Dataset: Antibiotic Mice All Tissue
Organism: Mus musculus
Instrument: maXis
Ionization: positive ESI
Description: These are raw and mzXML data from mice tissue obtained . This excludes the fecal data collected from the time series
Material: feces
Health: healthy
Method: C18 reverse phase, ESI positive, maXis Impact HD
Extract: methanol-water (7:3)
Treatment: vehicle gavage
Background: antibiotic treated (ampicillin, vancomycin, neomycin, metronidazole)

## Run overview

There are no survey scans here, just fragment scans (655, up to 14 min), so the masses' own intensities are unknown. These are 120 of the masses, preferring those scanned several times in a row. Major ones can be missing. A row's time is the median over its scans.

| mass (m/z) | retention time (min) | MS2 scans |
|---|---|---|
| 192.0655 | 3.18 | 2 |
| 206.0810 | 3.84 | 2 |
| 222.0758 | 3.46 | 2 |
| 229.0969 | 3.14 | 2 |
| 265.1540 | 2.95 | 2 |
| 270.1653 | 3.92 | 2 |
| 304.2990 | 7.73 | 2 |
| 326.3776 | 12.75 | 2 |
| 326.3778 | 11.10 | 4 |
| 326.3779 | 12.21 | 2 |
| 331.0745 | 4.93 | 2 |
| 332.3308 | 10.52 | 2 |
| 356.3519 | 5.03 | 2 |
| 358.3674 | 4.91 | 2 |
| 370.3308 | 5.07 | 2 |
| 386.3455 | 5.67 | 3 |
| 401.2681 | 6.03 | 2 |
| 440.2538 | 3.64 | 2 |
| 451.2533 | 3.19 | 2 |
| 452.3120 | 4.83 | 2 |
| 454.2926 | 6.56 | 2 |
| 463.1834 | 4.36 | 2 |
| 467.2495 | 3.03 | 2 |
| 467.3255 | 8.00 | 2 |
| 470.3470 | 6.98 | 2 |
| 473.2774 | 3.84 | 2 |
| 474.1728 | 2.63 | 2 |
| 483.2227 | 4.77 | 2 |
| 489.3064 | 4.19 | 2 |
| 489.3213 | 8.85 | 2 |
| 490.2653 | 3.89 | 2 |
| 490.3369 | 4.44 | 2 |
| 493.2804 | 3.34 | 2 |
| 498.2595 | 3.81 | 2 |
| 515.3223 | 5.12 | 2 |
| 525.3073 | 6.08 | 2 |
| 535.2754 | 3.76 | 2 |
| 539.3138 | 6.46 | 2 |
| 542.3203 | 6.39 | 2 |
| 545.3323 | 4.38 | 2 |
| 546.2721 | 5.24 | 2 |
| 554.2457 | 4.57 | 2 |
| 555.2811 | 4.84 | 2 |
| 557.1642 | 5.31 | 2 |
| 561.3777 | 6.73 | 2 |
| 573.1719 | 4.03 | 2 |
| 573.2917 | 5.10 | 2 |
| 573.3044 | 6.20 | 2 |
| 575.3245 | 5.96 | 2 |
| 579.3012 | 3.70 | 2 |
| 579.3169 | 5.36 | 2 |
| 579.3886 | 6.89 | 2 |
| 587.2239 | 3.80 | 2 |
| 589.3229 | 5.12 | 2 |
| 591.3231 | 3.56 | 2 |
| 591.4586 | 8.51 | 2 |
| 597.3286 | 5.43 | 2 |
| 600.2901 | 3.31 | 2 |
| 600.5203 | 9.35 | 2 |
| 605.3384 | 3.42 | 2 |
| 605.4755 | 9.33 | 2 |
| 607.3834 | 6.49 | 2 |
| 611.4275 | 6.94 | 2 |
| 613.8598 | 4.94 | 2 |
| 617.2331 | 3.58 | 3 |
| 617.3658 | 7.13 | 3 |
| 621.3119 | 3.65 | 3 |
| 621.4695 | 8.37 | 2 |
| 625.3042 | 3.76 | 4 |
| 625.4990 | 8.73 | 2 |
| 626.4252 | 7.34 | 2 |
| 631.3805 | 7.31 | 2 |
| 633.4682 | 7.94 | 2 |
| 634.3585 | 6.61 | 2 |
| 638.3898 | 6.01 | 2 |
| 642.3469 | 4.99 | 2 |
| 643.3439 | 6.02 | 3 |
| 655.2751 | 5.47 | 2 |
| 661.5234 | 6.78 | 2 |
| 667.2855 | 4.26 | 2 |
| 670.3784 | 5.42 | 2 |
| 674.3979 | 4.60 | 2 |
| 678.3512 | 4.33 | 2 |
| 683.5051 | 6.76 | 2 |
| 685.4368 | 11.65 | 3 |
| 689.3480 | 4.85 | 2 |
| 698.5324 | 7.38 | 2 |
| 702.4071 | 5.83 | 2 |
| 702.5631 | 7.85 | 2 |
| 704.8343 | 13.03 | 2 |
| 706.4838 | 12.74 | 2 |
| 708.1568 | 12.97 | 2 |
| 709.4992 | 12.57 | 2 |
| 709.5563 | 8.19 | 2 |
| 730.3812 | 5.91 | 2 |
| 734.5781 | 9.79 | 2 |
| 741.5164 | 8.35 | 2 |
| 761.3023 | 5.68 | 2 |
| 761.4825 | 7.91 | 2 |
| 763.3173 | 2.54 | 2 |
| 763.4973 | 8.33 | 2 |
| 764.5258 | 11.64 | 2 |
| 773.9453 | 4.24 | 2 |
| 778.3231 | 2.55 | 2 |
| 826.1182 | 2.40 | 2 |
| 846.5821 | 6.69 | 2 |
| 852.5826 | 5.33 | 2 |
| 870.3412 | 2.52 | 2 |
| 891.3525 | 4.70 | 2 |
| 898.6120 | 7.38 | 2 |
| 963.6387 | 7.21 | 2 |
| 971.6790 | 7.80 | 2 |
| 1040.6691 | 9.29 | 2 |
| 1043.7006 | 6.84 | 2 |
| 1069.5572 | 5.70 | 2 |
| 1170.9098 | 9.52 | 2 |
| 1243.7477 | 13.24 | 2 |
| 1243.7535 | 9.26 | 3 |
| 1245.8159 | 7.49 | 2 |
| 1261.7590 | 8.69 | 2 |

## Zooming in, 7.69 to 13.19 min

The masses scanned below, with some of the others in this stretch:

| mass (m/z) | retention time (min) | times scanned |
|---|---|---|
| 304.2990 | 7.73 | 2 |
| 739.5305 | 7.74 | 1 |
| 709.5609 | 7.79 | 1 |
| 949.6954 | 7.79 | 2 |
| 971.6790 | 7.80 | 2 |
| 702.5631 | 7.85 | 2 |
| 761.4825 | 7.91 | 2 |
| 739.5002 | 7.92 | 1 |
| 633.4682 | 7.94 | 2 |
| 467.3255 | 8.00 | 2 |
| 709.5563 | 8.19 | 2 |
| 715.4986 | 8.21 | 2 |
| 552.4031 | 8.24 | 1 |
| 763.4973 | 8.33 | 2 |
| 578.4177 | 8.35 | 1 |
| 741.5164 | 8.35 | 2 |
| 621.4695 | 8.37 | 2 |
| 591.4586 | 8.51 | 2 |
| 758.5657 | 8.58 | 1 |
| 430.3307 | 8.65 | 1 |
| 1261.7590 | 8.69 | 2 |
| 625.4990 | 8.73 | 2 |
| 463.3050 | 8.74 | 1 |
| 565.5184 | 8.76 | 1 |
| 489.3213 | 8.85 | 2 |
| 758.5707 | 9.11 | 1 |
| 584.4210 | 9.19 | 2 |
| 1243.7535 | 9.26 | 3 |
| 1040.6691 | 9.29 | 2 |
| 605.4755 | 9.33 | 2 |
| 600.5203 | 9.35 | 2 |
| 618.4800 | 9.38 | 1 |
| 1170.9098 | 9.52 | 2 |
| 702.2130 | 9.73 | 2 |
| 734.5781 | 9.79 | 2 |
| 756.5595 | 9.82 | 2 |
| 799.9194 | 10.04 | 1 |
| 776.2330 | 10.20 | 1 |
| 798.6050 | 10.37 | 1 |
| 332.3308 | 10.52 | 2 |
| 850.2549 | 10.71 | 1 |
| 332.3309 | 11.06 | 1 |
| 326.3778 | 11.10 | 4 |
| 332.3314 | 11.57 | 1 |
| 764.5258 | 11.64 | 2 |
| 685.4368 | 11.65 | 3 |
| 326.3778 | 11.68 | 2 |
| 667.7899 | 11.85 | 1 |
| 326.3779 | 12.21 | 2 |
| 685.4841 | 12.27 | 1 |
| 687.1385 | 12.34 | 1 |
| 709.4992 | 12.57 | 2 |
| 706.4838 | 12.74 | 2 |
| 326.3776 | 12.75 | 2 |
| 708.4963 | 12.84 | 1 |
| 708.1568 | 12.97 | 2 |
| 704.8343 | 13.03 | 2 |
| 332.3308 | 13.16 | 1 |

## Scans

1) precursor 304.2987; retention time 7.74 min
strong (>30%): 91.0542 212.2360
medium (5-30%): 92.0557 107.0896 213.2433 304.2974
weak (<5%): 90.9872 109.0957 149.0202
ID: Likely Benzododecinium, CCCCCCCCCCCC[N+](C)(C)Cc1ccccc1 or a close isomer (C21H38N, [M]+).
Fragment ions:
- 91.0542 = C7H7+
- 304.2974 = C21H38N+ precursor

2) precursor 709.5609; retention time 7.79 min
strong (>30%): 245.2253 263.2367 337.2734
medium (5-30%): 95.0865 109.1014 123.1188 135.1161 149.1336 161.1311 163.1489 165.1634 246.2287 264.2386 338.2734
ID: Ion formula C42H77O8+; adduct and structure open.
Fragment ions:
- 109.1014 = C8H13+
- 135.1161 = C10H15+
- 163.1489 = C12H19+
- 165.1634 = C12H21+
- 245.2253 = C18H29+
- 263.2367 = C18H31O+
- 337.2734 = C21H37O3+

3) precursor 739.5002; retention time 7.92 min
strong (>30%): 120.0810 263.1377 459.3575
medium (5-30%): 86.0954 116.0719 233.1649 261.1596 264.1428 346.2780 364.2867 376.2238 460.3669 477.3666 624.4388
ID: Likely formula C42H66N4O7 ([M+H]+, ion C42H67N4O7+).
Fragment ions:
- 86.0954 = C5H12N+
- 120.0810 = C8H10N+
- 233.1649 = C14H21N2O+
- 261.1596 = C15H21N2O2+
- 263.1377 = C14H19N2O3+
- 459.3575 = C28H47N2O3+
- 460.3669 = C31H46N3+
- 477.3666 = C28H49N2O4+

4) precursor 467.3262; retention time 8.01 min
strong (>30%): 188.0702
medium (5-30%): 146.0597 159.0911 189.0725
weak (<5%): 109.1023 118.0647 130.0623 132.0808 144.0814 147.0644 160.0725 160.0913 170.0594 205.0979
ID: FA 18:2 amide of tryptophan, C29H42N2O3, [M+H]+ (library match).
Fragment ions:
- 118.0647 = C8H8N+
- 132.0808 = C9H10N+
- 144.0814 = C10H10N+
- 146.0597 = C9H8NO+
- 159.0911 = C10H11N2+
- 170.0594 = C11H8NO+
- 188.0702 = C11H10NO2+

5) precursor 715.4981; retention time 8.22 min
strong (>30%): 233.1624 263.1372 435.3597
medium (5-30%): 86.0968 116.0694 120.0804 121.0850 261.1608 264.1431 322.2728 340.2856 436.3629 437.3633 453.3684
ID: Likely formula C40H66N4O7 ([M+H]+, ion C40H67N4O7+).
Fragment ions:
- 86.0968 = C5H12N+
- 120.0804 = C8H10N+
- 322.2728 = C20H36NO2+
- 340.2856 = C23H36N2+•
- 435.3597 = C29H45N3+•
- 453.3684 = C26H49N2O4+

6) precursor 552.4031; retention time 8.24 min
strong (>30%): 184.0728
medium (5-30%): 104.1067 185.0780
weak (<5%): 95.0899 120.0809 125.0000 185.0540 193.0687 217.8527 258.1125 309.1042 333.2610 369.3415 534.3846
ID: lysophosphatidylcholine; LPC 20:0; C28H58NO7P; [M+H]+.
Fragment ions:
- 104.1067 = C5H14NO+
- 184.0728 = C5H15NO4P+

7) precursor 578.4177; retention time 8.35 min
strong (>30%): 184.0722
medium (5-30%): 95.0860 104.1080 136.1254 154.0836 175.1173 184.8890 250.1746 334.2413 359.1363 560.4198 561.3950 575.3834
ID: Lipid: LPC 22:1 (C30H60NO7P, [M+H]+). The chain is known only by its carbons and double bonds.
Fragment ions:
- 95.0860 = C7H11+
- 184.0722 = C5H15NO4P+

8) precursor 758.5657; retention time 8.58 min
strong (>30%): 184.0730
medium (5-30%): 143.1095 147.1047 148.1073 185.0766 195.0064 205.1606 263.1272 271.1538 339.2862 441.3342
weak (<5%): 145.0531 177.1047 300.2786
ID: PC 34:2, C42H80NO8P, [M+H]+; phosphatidylcholine by its class-specific fragments.
Fragment ions:
- 184.0730 = C5H15NO4P+
- 263.1272 = C15H19O4+
- 271.1538 = C14H23O5+
- 441.3342 = C22H50O6P+

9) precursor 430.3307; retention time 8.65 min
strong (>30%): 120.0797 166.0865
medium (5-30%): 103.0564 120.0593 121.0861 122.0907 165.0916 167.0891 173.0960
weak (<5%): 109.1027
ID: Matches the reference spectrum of FA 18:1 amide of phenylalanine: C27H43NO3, ion [M+H]+.
Fragment ions:
- 120.0797 = C8H10N+
- 121.0861 = C5H13O3+
- 166.0865 = C9H12NO2+

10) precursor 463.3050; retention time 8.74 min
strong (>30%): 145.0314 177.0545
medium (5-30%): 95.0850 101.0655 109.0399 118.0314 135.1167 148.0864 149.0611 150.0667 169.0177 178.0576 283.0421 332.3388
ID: Fragments with one fitting formula: 148.0864 C8H10N3+, 135.1167 C10H15+, 109.0399 C5H5N2O+, 95.0850 C7H11+.

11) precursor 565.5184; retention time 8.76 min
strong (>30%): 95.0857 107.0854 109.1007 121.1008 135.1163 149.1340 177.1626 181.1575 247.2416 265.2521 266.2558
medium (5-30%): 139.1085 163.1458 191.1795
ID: Ion formula C36H69O4+; adduct and structure open.
Fragment ions:
- 95.0857 = C7H11+
- 107.0854 = C8H11+
- 109.1007 = C8H13+
- 121.1008 = C9H13+
- 135.1163 = C10H15+
- 177.1626 = C13H21+
- 191.1795 = C14H23+
- 247.2416 = C18H31+
- 265.2521 = C18H33O+

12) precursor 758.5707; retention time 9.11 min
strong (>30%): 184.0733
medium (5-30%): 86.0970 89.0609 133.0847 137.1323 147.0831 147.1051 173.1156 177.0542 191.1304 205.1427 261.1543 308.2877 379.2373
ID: Fragments are those of a phosphatidylcholine. Mass fits PC 34:2, C42H80NO8P, as [M+H]+.
Fragment ions:
- 86.0970 = C5H12N+
- 137.1323 = C10H17+
- 177.0542 = C10H9O3+
- 184.0733 = C5H15NO4P+
- 191.1304 = C12H17NO+•
- 205.1427 = C10H21O4+

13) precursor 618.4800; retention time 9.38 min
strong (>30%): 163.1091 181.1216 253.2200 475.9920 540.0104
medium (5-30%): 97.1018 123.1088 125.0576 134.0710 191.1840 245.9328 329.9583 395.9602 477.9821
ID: Fragments with one fitting formula: 134.0710 C7H8N3+.

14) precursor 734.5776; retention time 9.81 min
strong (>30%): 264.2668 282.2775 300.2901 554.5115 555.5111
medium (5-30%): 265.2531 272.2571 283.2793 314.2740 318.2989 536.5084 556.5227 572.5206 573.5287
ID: Likely formula C40H79NO10 ([M+H]+, ion C40H80NO10+). Class: Sphingolipids.
Fragment ions:
- 265.2531 = C18H33O+
- 272.2571 = C16H34NO2+
- 300.2901 = C18H38NO2+
- 318.2989 = C18H40NO3+
- 554.5115 = C34H68NO4+
- 555.5111 = C38H67O2+

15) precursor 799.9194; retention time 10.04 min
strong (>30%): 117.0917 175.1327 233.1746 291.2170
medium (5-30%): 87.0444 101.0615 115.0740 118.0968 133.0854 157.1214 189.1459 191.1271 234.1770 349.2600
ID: Fragments with one fitting formula: 133.0854 C6H13O3+, 87.0444 C4H7O2+. Commonly read as 133.0854 (polyethylene glycol unit), though other structures fit.

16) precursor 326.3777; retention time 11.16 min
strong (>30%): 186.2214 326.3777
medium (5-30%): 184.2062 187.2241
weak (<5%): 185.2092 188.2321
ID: Ion formula C22H48N+; adduct and structure open.
Fragment ions:
- 184.2062 = C12H26N+
- 186.2214 = C12H28N+
- 326.3777 = C22H48N+ precursor

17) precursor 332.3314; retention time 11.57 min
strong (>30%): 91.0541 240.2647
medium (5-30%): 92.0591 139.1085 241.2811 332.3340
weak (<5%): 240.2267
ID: Likely Benzyl-dimethyl-tetradecylammonium, CCCCCCCCCCCCCC[N+](C)(C)Cc1ccccc1 or a close isomer (C23H42N, [M]+). Class: Benzene and substituted derivatives. This scan alone may not settle the call.
Fragment ions:
- 91.0541 = C7H7+
- 332.3340 = C23H42N+ precursor
Structure candidates, most likely first:
- Benzyl-dimethyl-tetradecylammonium, CCCCCCCCCCCCCC[N+](C)(C)Cc1ccccc1 as [M]+ (0.40)
- Piptamine(antibiotic), CCCCCCCCCCCCCCCN(C)Cc1ccccc1 as [M+H]+ (0.06)
- N-benzylhexadecan-1-amine, CCCCCCCCCCCCCCCCNCc1ccccc1 as [M+H]+ (0.04)
- none of these (0.50)

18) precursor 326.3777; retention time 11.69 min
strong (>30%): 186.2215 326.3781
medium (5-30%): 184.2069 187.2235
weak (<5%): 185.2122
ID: Didecyl-dimethylammonium, CCCCCCCCCC[N+](C)(C)CCCCCCCCCC or a close isomer (C22H48N, [M]+). Class: Organonitrogen compounds.
Fragment ions:
- 186.2215 = C12H28N+
- 326.3781 = C22H48N+ precursor

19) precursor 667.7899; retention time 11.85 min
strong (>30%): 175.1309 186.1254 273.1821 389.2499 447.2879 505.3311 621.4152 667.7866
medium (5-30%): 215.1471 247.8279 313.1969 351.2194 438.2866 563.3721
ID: Unassigned.

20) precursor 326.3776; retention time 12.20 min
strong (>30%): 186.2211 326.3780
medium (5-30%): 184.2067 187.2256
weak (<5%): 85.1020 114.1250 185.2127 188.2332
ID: Didecyl-dimethylammonium, CCCCCCCCCC[N+](C)(C)CCCCCCCCCC or a close isomer (C22H48N, [M]+).
Fragment ions:
- 184.2067 = C12H26N+
- 186.2211 = C12H28N+
- 326.3780 = C22H48N+ precursor

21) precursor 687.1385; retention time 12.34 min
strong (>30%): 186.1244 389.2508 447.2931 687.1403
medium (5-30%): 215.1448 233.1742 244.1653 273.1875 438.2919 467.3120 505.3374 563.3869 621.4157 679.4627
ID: No confident match or formula.

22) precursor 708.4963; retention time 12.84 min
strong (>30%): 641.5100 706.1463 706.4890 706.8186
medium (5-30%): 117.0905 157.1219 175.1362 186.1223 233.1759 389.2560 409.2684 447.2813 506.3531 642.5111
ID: Fragments with one fitting formula: 157.1219 C9H17O2+, 117.0905 C6H13O2+.

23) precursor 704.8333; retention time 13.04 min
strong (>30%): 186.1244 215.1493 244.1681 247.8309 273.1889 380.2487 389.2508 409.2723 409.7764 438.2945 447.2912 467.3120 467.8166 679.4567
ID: No confident match or formula.

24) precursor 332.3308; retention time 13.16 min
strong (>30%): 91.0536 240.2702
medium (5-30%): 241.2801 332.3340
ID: Benzyl-dimethyl-tetradecylammonium, CCCCCCCCCCCCCC[N+](C)(C)Cc1ccccc1 or a close isomer (C23H42N, [M]+).
Fragment ions:
- 91.0536 = C7H7+
- 332.3340 = C23H42N+ precursor

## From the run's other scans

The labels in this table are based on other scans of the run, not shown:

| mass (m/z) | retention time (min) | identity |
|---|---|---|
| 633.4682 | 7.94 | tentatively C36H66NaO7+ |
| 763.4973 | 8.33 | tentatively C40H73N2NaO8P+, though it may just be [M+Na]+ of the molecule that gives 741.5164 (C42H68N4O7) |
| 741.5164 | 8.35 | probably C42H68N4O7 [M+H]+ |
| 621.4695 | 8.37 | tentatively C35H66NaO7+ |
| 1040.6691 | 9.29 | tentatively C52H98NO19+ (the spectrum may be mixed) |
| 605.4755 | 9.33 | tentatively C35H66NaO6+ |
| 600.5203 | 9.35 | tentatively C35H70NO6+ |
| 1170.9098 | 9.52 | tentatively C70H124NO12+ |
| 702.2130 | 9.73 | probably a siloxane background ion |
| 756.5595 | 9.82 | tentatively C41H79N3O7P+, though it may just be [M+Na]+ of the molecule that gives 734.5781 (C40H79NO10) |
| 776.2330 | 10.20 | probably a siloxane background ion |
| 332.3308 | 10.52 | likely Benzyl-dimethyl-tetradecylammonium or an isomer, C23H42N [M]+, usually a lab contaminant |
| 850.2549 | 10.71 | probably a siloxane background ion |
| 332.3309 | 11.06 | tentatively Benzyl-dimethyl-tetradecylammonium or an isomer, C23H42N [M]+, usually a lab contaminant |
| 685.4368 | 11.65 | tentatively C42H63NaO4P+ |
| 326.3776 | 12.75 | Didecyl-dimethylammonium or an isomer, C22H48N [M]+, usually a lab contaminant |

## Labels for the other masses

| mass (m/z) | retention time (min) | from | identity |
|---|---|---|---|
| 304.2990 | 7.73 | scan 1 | likely Benzododecinium or an isomer, C21H38N [M]+, usually a lab contaminant |
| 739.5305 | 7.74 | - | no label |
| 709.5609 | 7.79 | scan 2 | C42H77O8+ |
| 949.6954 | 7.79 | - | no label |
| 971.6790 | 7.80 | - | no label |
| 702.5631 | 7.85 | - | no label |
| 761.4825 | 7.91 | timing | probably [M+Na]+ of the molecule that gives 739.5002 (C42H66N4O7) |
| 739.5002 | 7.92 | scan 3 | probably C42H66N4O7 [M+H]+ |
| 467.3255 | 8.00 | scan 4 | putatively FA 18:2 amide of tryptophan, C29H42N2O3 [M+H]+ |
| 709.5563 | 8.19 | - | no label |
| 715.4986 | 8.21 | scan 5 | probably C40H66N4O7 [M+H]+ |
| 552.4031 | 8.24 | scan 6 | LPC 20:0, C28H58NO7P [M+H]+ |
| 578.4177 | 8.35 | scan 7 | LPC 22:1, C30H60NO7P [M+H]+ |
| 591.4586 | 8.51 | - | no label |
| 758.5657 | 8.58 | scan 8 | PC 34:2, C42H80NO8P [M+H]+ |
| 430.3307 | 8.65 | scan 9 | putatively FA 18:1 amide of phenylalanine, C27H43NO3 [M+H]+ |
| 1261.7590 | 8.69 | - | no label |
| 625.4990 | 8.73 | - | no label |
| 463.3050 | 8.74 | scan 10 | no label |
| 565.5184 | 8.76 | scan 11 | C36H69O4+ |
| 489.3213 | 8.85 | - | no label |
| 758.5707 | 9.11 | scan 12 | PC 34:2, C42H80NO8P [M+H]+ |
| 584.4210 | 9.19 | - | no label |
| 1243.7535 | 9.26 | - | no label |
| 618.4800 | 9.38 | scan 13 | no label |
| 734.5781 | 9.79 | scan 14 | probably C40H79NO10 [M+H]+ |
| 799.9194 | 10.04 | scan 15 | no label |
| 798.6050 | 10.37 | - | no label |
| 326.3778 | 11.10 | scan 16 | C22H48N+ |
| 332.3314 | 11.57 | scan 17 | likely Benzyl-dimethyl-tetradecylammonium or an isomer, C23H42N [M]+, usually a lab contaminant |
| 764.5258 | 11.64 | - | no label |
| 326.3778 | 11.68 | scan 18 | Didecyl-dimethylammonium or an isomer, C22H48N [M]+, usually a lab contaminant |
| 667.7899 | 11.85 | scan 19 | no label |
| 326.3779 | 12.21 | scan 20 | Didecyl-dimethylammonium or an isomer, C22H48N [M]+, usually a lab contaminant |
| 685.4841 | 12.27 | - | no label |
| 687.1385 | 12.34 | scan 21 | no label |
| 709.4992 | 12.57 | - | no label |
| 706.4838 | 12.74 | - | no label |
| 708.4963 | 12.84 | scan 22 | no label |
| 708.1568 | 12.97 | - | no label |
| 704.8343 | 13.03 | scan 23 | no label |
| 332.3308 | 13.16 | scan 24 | Benzyl-dimethyl-tetradecylammonium or an isomer, C23H42N [M]+, usually a lab contaminant |

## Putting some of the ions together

- At 7.92 min, 2 masses probably come from one molecule, C42H66N4O7: 739.5002 [M+H]+ and 761.4825 [M+Na]+.